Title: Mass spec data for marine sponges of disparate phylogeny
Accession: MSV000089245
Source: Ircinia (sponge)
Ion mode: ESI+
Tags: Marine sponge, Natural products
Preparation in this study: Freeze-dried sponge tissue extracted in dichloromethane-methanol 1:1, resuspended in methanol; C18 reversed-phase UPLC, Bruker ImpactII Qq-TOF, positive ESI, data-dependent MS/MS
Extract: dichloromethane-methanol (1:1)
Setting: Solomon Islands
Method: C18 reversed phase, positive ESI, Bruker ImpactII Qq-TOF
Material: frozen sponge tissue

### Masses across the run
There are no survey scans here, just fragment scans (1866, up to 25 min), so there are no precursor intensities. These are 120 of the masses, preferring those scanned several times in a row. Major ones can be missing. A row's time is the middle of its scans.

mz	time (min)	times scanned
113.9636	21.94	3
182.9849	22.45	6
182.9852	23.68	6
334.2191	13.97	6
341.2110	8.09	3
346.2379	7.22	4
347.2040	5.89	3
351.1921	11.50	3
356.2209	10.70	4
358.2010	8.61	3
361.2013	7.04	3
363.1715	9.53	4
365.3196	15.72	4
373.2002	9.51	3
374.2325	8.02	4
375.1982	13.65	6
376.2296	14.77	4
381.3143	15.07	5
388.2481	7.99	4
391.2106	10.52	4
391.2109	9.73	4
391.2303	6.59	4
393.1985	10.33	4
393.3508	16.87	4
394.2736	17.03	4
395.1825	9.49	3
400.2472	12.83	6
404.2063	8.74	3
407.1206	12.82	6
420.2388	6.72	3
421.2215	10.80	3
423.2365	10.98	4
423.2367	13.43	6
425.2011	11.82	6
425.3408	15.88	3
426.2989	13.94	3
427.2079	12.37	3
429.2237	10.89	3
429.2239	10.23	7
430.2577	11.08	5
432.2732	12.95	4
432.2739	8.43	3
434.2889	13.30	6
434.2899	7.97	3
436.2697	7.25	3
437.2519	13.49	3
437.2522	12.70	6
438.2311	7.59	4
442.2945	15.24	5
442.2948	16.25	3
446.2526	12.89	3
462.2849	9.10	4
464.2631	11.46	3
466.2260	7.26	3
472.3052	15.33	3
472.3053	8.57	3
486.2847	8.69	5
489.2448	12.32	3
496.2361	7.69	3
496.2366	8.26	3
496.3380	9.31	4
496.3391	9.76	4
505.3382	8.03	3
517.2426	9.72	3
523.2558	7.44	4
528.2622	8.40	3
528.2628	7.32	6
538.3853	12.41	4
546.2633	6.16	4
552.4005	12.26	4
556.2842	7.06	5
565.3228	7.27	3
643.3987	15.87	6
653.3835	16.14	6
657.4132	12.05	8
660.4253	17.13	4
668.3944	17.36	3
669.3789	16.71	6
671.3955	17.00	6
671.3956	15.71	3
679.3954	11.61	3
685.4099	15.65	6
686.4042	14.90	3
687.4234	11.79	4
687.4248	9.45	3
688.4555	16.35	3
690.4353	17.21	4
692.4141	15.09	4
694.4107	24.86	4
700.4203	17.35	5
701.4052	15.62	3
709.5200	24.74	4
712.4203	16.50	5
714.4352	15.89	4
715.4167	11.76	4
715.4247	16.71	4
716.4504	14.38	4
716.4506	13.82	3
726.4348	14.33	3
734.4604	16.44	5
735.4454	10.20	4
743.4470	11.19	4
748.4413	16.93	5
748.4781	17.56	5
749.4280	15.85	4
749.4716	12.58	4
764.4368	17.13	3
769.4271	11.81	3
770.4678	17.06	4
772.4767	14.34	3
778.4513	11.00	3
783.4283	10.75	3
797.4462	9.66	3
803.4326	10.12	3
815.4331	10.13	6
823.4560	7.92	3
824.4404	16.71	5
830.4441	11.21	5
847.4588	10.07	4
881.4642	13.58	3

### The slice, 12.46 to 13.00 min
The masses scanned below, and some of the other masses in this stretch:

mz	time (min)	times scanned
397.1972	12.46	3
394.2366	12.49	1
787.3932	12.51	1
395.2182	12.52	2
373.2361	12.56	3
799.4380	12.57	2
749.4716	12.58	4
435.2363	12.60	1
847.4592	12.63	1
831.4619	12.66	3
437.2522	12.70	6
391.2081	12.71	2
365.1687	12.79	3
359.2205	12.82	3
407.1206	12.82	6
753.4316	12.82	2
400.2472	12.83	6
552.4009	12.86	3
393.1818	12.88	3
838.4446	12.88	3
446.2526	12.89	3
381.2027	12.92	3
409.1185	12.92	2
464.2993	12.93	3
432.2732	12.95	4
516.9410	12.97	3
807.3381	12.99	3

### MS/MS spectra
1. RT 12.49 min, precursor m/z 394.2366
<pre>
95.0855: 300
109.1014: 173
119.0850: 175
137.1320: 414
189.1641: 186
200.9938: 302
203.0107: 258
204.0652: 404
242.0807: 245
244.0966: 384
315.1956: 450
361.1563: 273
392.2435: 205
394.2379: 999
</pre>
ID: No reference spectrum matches. Formula: undetermined. Small ions: 119.0850 C9H11+, 109.1014 C8H13+, 95.0855 C7H11+.

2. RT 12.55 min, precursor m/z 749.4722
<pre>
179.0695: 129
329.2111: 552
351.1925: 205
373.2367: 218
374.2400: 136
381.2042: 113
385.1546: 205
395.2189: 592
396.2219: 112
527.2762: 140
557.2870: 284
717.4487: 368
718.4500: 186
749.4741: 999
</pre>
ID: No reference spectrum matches. Formula: undetermined. Precursor loses CH4O to 717.4487.

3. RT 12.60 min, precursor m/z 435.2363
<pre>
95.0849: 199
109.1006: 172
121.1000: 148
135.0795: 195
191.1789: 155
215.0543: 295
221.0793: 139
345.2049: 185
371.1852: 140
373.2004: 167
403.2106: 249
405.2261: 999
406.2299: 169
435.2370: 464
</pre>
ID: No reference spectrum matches. Ranked ion formulas (unconfirmed): C24H35O7+ 0.47. Precursor loses CH2O to 405.2261, CH4O to 403.2106. Small ions: 109.1006 C8H13+, 95.0849 C7H11+.

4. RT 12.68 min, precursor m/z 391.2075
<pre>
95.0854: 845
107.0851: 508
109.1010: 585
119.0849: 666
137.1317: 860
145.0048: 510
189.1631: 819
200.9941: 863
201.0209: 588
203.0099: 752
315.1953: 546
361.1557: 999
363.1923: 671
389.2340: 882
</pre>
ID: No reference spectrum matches. Formula: undetermined. Small ions: 119.0849 C9H11+, 109.1010 C8H13+, 107.0851 C8H11+, 95.0854 C7H11+.

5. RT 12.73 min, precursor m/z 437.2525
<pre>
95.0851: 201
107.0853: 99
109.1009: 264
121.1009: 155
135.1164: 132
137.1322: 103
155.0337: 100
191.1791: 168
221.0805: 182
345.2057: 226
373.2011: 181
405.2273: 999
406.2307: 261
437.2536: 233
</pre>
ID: Ion C24H37O7+, likely [M+H]+ of C24H36O7; structure open.
Annotated peaks:
95.0851 C7H11+
107.0853 C8H11+
109.1009 C8H13+
121.1009 C9H13+
135.1164 C10H15+
155.0337 C7H7O4+
191.1791 C14H23+
221.0805 C12H13O4+
345.2057 C21H29O4+ (loss of C3H8O3)
373.2011 C22H29O5+
405.2273 C23H33O6+ (loss of CH4O)
437.2536 C24H37O7+ (precursor)

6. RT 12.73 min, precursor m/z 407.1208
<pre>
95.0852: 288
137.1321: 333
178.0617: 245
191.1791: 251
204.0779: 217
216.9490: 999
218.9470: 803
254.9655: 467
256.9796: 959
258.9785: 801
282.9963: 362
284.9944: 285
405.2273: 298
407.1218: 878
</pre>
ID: Best ion formula, uncertain: C21H28BrO3+.
Annotated peaks:
95.0852 C7H11+
191.1791 C14H23+
216.9490 C7H6BrO3+ (loss of C14H22)
254.9655 C10H8BrO3+ (loss of C11H20)
256.9796 C10H10BrO3+ (loss of C11H18)
282.9963 C12H12BrO3+ (loss of C9H16)
407.1218 C21H28BrO3+ (precursor)

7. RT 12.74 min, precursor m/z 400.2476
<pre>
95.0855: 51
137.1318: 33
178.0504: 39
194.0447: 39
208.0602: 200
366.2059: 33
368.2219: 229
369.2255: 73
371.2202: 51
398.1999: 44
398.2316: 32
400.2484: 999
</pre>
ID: Ion C24H34NO4+, likely [M+H]+ of C24H33NO4; structure open.
Annotated peaks:
95.0855 C7H11+
178.0504 C9H8NO3+
194.0447 C9H8NO4+
208.0602 C10H10NO4+ (loss of C14H24)
366.2059 C23H28NO3+
368.2219 C23H30NO3+ (loss of CH4O)
371.2202 C23H31O4+ (loss of CH3N)
400.2484 C24H34NO4+ (precursor)
Structure candidates for C24H33NO4 [M+H]+, most likely first:
COC1NC(=O)c2cc(O)c3c(c21)OC1(C3)C(C)CCC2C(C)(C)CCCC21C (in silico): 0.09
COC1CC(C)(C)C2CCC(C)C3(C)Cc4cc(O)c5c(c4OC23C1)CNC5=O: 0.07
something else: 0.84

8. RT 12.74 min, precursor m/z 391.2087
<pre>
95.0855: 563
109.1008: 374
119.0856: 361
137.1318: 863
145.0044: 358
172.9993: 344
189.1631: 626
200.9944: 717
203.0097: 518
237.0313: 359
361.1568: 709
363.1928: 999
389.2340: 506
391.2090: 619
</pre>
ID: Best ion formula, uncertain: C20H32NaO6+. The call may need more than this one scan.
Annotated peaks:
95.0855 C7H11+
109.1008 C8H13+
119.0856 C9H11+
189.1631 C14H21+
391.2090 C20H32NaO6+ (precursor)

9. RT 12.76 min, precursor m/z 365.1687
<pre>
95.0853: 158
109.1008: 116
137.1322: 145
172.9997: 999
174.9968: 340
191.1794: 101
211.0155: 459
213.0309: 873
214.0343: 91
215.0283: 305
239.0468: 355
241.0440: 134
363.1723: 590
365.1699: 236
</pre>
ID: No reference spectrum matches. Formula: undetermined. Small ions: 109.1008 C8H13+, 95.0853 C7H11+.

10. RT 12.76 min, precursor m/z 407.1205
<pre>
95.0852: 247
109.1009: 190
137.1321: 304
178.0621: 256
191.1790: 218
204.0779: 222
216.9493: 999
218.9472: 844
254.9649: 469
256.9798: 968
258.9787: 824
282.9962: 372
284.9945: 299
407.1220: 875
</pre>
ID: Best ion formula, uncertain: C21H28BrO3+.
Annotated peaks:
95.0852 C7H11+
109.1009 C8H13+
191.1790 C14H23+
216.9493 C7H6BrO3+ (loss of C14H22)
254.9649 C10H8BrO3+ (loss of C11H20)
256.9798 C10H10BrO3+ (loss of C11H18)
282.9962 C12H12BrO3+ (loss of C9H16)
407.1220 C21H28BrO3+ (precursor)

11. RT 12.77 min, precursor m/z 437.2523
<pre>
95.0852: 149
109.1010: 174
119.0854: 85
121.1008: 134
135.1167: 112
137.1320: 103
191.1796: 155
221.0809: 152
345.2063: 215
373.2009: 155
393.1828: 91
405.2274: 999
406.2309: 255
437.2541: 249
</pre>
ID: Ion C24H37O7+, likely [M+H]+ of C24H36O7; structure open.
Annotated peaks:
95.0852 C7H11+
109.1010 C8H13+
119.0854 C9H11+
121.1008 C9H13+
135.1167 C10H15+
191.1796 C14H23+
221.0809 C12H13O4+
345.2063 C21H29O4+ (loss of C3H8O3)
373.2009 C22H29O5+
405.2274 C23H33O6+ (loss of CH4O)
437.2541 C24H37O7+ (precursor)

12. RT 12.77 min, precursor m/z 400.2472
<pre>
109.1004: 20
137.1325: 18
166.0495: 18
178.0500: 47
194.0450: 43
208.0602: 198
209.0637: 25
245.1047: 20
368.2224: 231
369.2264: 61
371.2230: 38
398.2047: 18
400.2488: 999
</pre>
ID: Ion C24H34NO4+, likely [M+H]+ of C24H33NO4; structure open.
Annotated peaks:
109.1004 C8H13+
166.0495 C8H8NO3+
178.0500 C9H8NO3+
194.0450 C9H8NO4+
208.0602 C10H10NO4+ (loss of C14H24)
368.2224 C23H30NO3+ (loss of CH4O)
371.2230 C23H31O4+ (loss of CH3N)
400.2488 C24H34NO4+ (precursor)
Structure candidates for C24H33NO4 [M+H]+, most likely first:
COC1NC(=O)c2cc(O)c3c(c21)OC1(C3)C(C)CCC2C(C)(C)CCCC21C (in silico): 0.09
COC1CC(C)(C)C2CCC(C)C3(C)Cc4cc(O)c5c(c4OC23C1)CNC5=O: 0.07
something else: 0.84

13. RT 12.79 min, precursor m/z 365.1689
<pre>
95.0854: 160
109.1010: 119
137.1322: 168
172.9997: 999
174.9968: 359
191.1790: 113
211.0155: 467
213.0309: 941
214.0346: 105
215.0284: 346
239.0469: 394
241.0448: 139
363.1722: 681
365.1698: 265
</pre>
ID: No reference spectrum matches. Formula: undetermined. Small ions: 109.1010 C8H13+, 95.0854 C7H11+.

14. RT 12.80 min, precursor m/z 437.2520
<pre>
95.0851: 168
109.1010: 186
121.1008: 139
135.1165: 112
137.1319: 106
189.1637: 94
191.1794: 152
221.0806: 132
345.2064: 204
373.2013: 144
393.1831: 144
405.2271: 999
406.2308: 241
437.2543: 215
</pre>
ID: Ion C24H37O7+, likely [M+H]+ of C24H36O7; structure open.
Annotated peaks:
95.0851 C7H11+
109.1010 C8H13+
121.1008 C9H13+
135.1165 C10H15+
189.1637 C14H21+
191.1794 C14H23+
221.0806 C12H13O4+
345.2064 C21H29O4+ (loss of C3H8O3)
373.2013 C22H29O5+
405.2271 C23H33O6+ (loss of CH4O)
437.2543 C24H37O7+ (precursor)

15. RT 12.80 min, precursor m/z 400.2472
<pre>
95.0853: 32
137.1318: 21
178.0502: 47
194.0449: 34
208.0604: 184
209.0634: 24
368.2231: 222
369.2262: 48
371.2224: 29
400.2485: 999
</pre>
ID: Ion C24H34NO4+, likely [M+H]+ of C24H33NO4; structure open.
Annotated peaks:
95.0853 C7H11+
178.0502 C9H8NO3+
194.0449 C9H8NO4+
208.0604 C10H10NO4+ (loss of C14H24)
368.2231 C23H30NO3+ (loss of CH4O)
371.2224 C23H31O4+ (loss of CH3N)
400.2485 C24H34NO4+ (precursor)
Structure candidates for C24H33NO4 [M+H]+, most likely first:
COC1NC(=O)c2cc(O)c3c(c21)OC1(C3)C(C)CCC2C(C)(C)CCCC21C (in silico): 0.09
COC1CC(C)(C)C2CCC(C)C3(C)Cc4cc(O)c5c(c4OC23C1)CNC5=O: 0.07
something else: 0.84

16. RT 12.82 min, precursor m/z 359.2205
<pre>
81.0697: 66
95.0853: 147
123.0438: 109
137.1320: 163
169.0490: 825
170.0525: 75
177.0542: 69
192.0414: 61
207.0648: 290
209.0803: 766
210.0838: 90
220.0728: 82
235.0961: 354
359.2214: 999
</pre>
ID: Ion C22H31O4+, likely [M+H]+ of C22H30O4; structure open.
Annotated peaks:
81.0697 C6H9+
95.0853 C7H11+
123.0438 C7H7O2+
169.0490 C8H9O4+ (loss of C14H22)
177.0542 C10H9O3+ (loss of C12H22O)
207.0648 C11H11O4+ (loss of C11H20)
209.0803 C11H13O4+ (loss of C11H18)
235.0961 C13H15O4+ (loss of C9H16)
359.2214 C22H31O4+ (precursor)

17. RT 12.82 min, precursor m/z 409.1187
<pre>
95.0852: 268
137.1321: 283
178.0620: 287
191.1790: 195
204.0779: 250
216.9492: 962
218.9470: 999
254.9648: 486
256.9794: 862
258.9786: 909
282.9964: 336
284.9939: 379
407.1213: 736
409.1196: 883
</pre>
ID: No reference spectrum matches. Ranked ion formulas (unconfirmed): C19H23Cl2N4O2+ 0.14. Small ions: 95.0852 C7H11+.

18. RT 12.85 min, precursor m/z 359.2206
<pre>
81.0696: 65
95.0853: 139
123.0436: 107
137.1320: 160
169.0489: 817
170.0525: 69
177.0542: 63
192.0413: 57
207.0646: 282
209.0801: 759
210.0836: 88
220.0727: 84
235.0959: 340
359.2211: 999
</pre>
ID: Ion C22H31O4+, likely [M+H]+ of C22H30O4; structure open.
Annotated peaks:
81.0696 C6H9+
95.0853 C7H11+
123.0436 C7H7O2+
169.0489 C8H9O4+ (loss of C14H22)
177.0542 C10H9O3+ (loss of C12H22O)
207.0646 C11H11O4+ (loss of C11H20)
209.0801 C11H13O4+ (loss of C11H18)
235.0959 C13H15O4+ (loss of C9H16)
359.2211 C22H31O4+ (precursor)

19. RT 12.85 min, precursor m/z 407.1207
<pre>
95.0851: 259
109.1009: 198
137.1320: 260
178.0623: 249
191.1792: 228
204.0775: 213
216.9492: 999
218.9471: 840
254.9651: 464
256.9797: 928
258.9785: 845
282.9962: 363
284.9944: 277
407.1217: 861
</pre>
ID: Best ion formula, uncertain: C21H28BrO3+.
Annotated peaks:
95.0851 C7H11+
109.1009 C8H13+
191.1792 C14H23+
216.9492 C7H6BrO3+ (loss of C14H22)
254.9651 C10H8BrO3+ (loss of C11H20)
256.9797 C10H10BrO3+ (loss of C11H18)
282.9962 C12H12BrO3+ (loss of C9H16)
407.1217 C21H28BrO3+ (precursor)

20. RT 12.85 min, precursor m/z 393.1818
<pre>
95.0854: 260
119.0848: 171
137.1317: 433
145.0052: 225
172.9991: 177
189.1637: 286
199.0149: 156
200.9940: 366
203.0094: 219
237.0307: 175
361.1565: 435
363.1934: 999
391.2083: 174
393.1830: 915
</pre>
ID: Ion C22H30ClO4+, likely [M+H]+ of C22H29ClO4; structure open.
Annotated peaks:
95.0854 C7H11+
119.0848 C9H11+
145.0052 C6H6ClO2+
172.9991 C7H6ClO3+
189.1637 C14H21+
199.0149 C9H8ClO3+ (loss of C13H22O)
200.9940 C8H6ClO4+ (loss of C14H24)
203.0094 C8H8ClO4+ (loss of C14H22)
237.0307 C12H10ClO3+ (loss of C10H20O)
361.1565 C21H26ClO3+ (loss of CH4O)
393.1830 C22H30ClO4+ (precursor)

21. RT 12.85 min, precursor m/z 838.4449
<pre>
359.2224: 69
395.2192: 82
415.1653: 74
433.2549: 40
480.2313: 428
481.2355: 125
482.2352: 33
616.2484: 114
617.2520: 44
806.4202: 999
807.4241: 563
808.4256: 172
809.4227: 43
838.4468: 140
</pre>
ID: Ion C45H64N3O12+, likely [M+H]+ of C45H63N3O12; structure open.
Annotated peaks:
359.2224 C22H31O4+
480.2313 C23H34N3O8+
616.2484 C30H38N3O11+
806.4202 C44H60N3O11+ (loss of CH4O)
809.4227 C44H61N2O12+ (loss of CH3N)
838.4468 C45H64N3O12+ (precursor)
Structure candidates for C45H63N3O12 [M+H]+, most likely first:
COC1C=COC2(C)Oc3c(C)c(O)c4c(O)c(c(N5CCN(CC(C)C)CC5)c(O)c4c3C2=O)NC(=O)C(C)=CC=CC(C)C(O)C(C)C(O)C(C)C(OC(C)=O)C1C: 0.35
something else: 0.65

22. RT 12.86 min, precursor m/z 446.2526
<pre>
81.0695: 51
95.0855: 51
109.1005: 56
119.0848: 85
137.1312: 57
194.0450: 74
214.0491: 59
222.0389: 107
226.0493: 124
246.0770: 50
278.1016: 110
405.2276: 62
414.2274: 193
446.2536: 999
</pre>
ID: Best ion formula, uncertain: C25H36NO6+.
Annotated peaks:
81.0695 C6H9+
95.0855 C7H11+
109.1005 C8H13+
119.0848 C9H11+
194.0450 C9H8NO4+
214.0491 C12H8NO3+
222.0389 C10H8NO5+
226.0493 C13H8NO3+
246.0770 C13H12NO4+
278.1016 C14H16NO5+ (loss of C11H20O)
405.2276 C23H33O6+ (loss of C2H3N)
414.2274 C24H32NO5+ (loss of CH4O)
446.2536 C25H36NO6+ (precursor)

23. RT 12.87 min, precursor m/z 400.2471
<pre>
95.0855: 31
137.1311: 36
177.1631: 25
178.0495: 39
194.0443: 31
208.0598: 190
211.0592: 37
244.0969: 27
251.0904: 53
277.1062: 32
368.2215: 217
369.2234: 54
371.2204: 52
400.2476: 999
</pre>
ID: Ion C24H34NO4+, likely [M+H]+ of C24H33NO4; structure open.
Annotated peaks:
95.0855 C7H11+
178.0495 C9H8NO3+
194.0443 C9H8NO4+
208.0598 C10H10NO4+ (loss of C14H24)
244.0969 C14H14NO3+ (loss of C10H20O)
368.2215 C23H30NO3+ (loss of CH4O)
371.2204 C23H31O4+ (loss of CH3N)
400.2476 C24H34NO4+ (precursor)
Structure candidates for C24H33NO4 [M+H]+, most likely first:
COC1NC(=O)c2cc(O)c3c(c21)OC1(C3)C(C)CCC2C(C)(C)CCCC21C (in silico): 0.09
COC1CC(C)(C)C2CCC(C)C3(C)Cc4cc(O)c5c(c4OC23C1)CNC5=O: 0.07
something else: 0.84

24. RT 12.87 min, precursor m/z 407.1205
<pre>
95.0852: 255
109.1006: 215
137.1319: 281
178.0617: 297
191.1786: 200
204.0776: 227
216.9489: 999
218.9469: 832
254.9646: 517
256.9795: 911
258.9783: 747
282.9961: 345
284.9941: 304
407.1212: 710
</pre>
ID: Best ion formula, uncertain: C21H28BrO3+.
Annotated peaks:
95.0852 C7H11+
109.1006 C8H13+
191.1786 C14H23+
216.9489 C7H6BrO3+ (loss of C14H22)
254.9646 C10H8BrO3+ (loss of C11H20)
256.9795 C10H10BrO3+ (loss of C11H18)
282.9961 C12H12BrO3+ (loss of C9H16)
407.1212 C21H28BrO3+ (precursor)

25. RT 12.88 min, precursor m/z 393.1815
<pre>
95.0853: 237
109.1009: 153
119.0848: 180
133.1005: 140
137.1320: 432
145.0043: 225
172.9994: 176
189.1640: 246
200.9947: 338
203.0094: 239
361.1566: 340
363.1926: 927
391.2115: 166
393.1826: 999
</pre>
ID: Ion C22H30ClO4+, likely [M+H]+ of C22H29ClO4; structure open.
Annotated peaks:
95.0853 C7H11+
109.1009 C8H13+
119.0848 C9H11+
133.1005 C10H13+
145.0043 C6H6ClO2+
172.9994 C7H6ClO3+
189.1640 C14H21+
200.9947 C8H6ClO4+ (loss of C14H24)
203.0094 C8H8ClO4+ (loss of C14H22)
361.1566 C21H26ClO3+ (loss of CH4O)
393.1826 C22H30ClO4+ (precursor)

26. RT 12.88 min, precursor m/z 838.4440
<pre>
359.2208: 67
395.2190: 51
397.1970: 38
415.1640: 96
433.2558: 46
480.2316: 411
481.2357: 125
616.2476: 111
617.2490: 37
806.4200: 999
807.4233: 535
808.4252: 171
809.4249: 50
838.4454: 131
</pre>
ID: Ion C45H64N3O12+, likely [M+H]+ of C45H63N3O12; structure open.
Annotated peaks:
359.2208 C22H31O4+
415.1640 C25H23N2O4+
480.2316 C23H34N3O8+
616.2476 C30H38N3O11+
806.4200 C44H60N3O11+ (loss of CH4O)
838.4454 C45H64N3O12+ (precursor)
Structure candidates for C45H63N3O12 [M+H]+, most likely first:
COC1C=COC2(C)Oc3c(C)c(O)c4c(O)c(c(N5CCN(CC(C)C)CC5)c(O)c4c3C2=O)NC(=O)C(C)=CC=CC(C)C(O)C(C)C(O)C(C)C(OC(C)=O)C1C: 0.35
something else: 0.65

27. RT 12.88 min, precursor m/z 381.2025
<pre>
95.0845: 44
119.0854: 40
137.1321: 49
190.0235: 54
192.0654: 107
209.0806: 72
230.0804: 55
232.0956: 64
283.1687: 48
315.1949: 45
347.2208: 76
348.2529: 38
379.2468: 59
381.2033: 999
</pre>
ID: Ion formula C22H30NaO4+; adduct and structure open. This ion alone may not settle the call.

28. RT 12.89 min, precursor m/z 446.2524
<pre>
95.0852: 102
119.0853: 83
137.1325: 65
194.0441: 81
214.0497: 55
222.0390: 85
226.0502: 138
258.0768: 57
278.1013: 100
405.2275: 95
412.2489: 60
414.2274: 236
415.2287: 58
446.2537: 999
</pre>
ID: Best ion formula, uncertain: C25H36NO6+.
Annotated peaks:
95.0852 C7H11+
119.0853 C9H11+
194.0441 C9H8NO4+
214.0497 C12H8NO3+
222.0390 C10H8NO5+
226.0502 C13H8NO3+
258.0768 C14H12NO4+ (loss of C11H24O2)
278.1013 C14H16NO5+ (loss of C11H20O)
405.2275 C23H33O6+ (loss of C2H3N)
414.2274 C24H32NO5+ (loss of CH4O)
446.2537 C25H36NO6+ (precursor)

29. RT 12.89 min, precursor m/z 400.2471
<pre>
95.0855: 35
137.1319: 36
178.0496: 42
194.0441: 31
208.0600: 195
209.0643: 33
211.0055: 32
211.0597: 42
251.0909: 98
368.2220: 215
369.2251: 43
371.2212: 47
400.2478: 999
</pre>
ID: Ion C24H34NO4+, likely [M+H]+ of C24H33NO4; structure open.
Annotated peaks:
95.0855 C7H11+
178.0496 C9H8NO3+
194.0441 C9H8NO4+
208.0600 C10H10NO4+ (loss of C14H24)
368.2220 C23H30NO3+ (loss of CH4O)
371.2212 C23H31O4+ (loss of CH3N)
400.2478 C24H34NO4+ (precursor)
Structure candidates for C24H33NO4 [M+H]+, most likely first:
COC1NC(=O)c2cc(O)c3c(c21)OC1(C3)C(C)CCC2C(C)(C)CCCC21C (in silico): 0.09
COC1CC(C)(C)C2CCC(C)C3(C)Cc4cc(O)c5c(c4OC23C1)CNC5=O: 0.07
something else: 0.84

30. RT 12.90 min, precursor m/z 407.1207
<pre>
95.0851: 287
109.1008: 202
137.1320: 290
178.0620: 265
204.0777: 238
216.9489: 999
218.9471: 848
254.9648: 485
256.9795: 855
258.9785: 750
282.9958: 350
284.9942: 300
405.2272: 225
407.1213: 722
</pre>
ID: Best ion formula, uncertain: C21H28BrO3+.
Annotated peaks:
95.0851 C7H11+
109.1008 C8H13+
216.9489 C7H6BrO3+ (loss of C14H22)
254.9648 C10H8BrO3+ (loss of C11H20)
256.9795 C10H10BrO3+ (loss of C11H18)
282.9958 C12H12BrO3+ (loss of C9H16)
407.1213 C21H28BrO3+ (precursor)

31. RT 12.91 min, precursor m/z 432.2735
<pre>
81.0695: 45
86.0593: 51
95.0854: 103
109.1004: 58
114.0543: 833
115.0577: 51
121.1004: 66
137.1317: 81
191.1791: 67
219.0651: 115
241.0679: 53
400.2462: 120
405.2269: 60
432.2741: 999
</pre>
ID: Ion C25H38NO5+, likely [M+H]+ of C25H37NO5; structure open.
Annotated peaks:
81.0695 C6H9+
86.0593 C4H8NO+
95.0854 C7H11+
109.1004 C8H13+
114.0543 C5H8NO2+
121.1004 C9H13+
191.1791 C14H23+
219.0651 C12H11O4+
400.2462 C24H34NO4+ (loss of CH4O)
432.2741 C25H38NO5+ (precursor)

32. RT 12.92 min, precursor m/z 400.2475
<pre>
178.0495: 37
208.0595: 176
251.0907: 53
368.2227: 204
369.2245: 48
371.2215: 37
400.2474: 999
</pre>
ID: Ion C24H34NO4+, likely [M+H]+ of C24H33NO4; structure open.
Annotated peaks:
178.0495 C9H8NO3+
208.0595 C10H10NO4+ (loss of C14H24)
368.2227 C23H30NO3+ (loss of CH4O)
371.2215 C23H31O4+ (loss of CH3N)
400.2474 C24H34NO4+ (precursor)
Structure candidates for C24H33NO4 [M+H]+, most likely first:
COC1NC(=O)c2cc(O)c3c(c21)OC1(C3)C(C)CCC2C(C)(C)CCCC21C (in silico): 0.09
COC1CC(C)(C)C2CCC(C)C3(C)Cc4cc(O)c5c(c4OC23C1)CNC5=O: 0.07
something else: 0.84

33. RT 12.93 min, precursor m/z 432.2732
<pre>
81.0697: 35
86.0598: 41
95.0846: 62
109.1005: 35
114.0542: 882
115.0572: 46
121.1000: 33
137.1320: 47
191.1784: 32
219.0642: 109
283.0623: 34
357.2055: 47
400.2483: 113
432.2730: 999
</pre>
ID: Ion C25H38NO5+, likely [M+H]+ of C25H37NO5; structure open.
Annotated peaks:
81.0697 C6H9+
86.0598 C4H8NO+
95.0846 C7H11+
109.1005 C8H13+
114.0542 C5H8NO2+
219.0642 C12H11O4+
357.2055 C22H29O4+ (loss of C3H9NO)
400.2483 C24H34NO4+ (loss of CH4O)
432.2730 C25H38NO5+ (precursor)

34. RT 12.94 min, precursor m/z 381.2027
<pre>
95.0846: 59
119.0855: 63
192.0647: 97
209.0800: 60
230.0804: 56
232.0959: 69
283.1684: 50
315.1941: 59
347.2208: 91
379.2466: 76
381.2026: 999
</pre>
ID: Ion formula C22H30NaO4+; adduct and structure open. This ion alone may not settle the call.

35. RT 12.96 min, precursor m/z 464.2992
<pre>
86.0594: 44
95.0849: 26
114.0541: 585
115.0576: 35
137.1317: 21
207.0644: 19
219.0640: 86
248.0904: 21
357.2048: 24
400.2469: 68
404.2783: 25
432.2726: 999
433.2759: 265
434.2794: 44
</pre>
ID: Ion C26H42NO6+, likely [M+H]+ of C26H41NO6; structure open.
Annotated peaks:
86.0594 C4H8NO+
114.0541 C5H8NO2+
219.0640 C12H11O4+
400.2469 C24H34NO4+
432.2726 C25H38NO5+ (loss of CH4O)

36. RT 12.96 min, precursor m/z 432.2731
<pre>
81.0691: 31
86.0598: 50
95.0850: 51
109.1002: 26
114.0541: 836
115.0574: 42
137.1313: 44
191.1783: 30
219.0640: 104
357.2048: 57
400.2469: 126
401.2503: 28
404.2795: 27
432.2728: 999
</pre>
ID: Ion C25H38NO5+, likely [M+H]+ of C25H37NO5; structure open.
Annotated peaks:
86.0598 C4H8NO+
95.0850 C7H11+
114.0541 C5H8NO2+
219.0640 C12H11O4+
357.2048 C22H29O4+ (loss of C3H9NO)
400.2469 C24H34NO4+ (loss of CH4O)
432.2728 C25H38NO5+ (precursor)

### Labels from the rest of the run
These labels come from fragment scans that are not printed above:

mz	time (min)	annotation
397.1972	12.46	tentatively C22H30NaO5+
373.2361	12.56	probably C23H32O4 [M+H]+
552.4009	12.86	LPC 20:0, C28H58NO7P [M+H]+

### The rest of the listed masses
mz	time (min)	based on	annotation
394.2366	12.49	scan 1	unassigned
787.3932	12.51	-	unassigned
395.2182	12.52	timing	probably [M+Na]+ of the molecule that gives 373.2361 (C23H32O4)
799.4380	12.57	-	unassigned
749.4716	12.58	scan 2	unassigned
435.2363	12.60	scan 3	unassigned
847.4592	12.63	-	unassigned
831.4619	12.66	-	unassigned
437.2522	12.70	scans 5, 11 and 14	probably C24H36O7 [M+H]+
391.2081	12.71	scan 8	tentatively C20H32NaO6+
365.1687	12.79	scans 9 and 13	unassigned
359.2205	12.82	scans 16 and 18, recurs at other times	probably C22H30O4 [M+H]+ (perhaps background, or a peak's tail)
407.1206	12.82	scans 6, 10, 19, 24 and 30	tentatively C21H28BrO3+
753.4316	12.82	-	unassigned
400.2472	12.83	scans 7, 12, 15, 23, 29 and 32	probably C24H33NO4 [M+H]+
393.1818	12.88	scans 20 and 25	probably C22H29ClO4 [M+H]+
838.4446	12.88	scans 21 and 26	probably C45H63N3O12 [M+H]+
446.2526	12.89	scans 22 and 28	tentatively C25H36NO6+
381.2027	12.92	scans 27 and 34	probably C22H30NaO4+
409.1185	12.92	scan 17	unassigned
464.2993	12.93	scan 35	probably C26H41NO6 [M+H]+
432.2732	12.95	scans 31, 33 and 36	probably C25H37NO5 [M+H]+
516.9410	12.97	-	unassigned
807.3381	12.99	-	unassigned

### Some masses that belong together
- At 12.56 min, 2 masses probably come from one molecule, C23H32O4: 373.2361 [M+H]+ and 395.2182 [M+Na]+.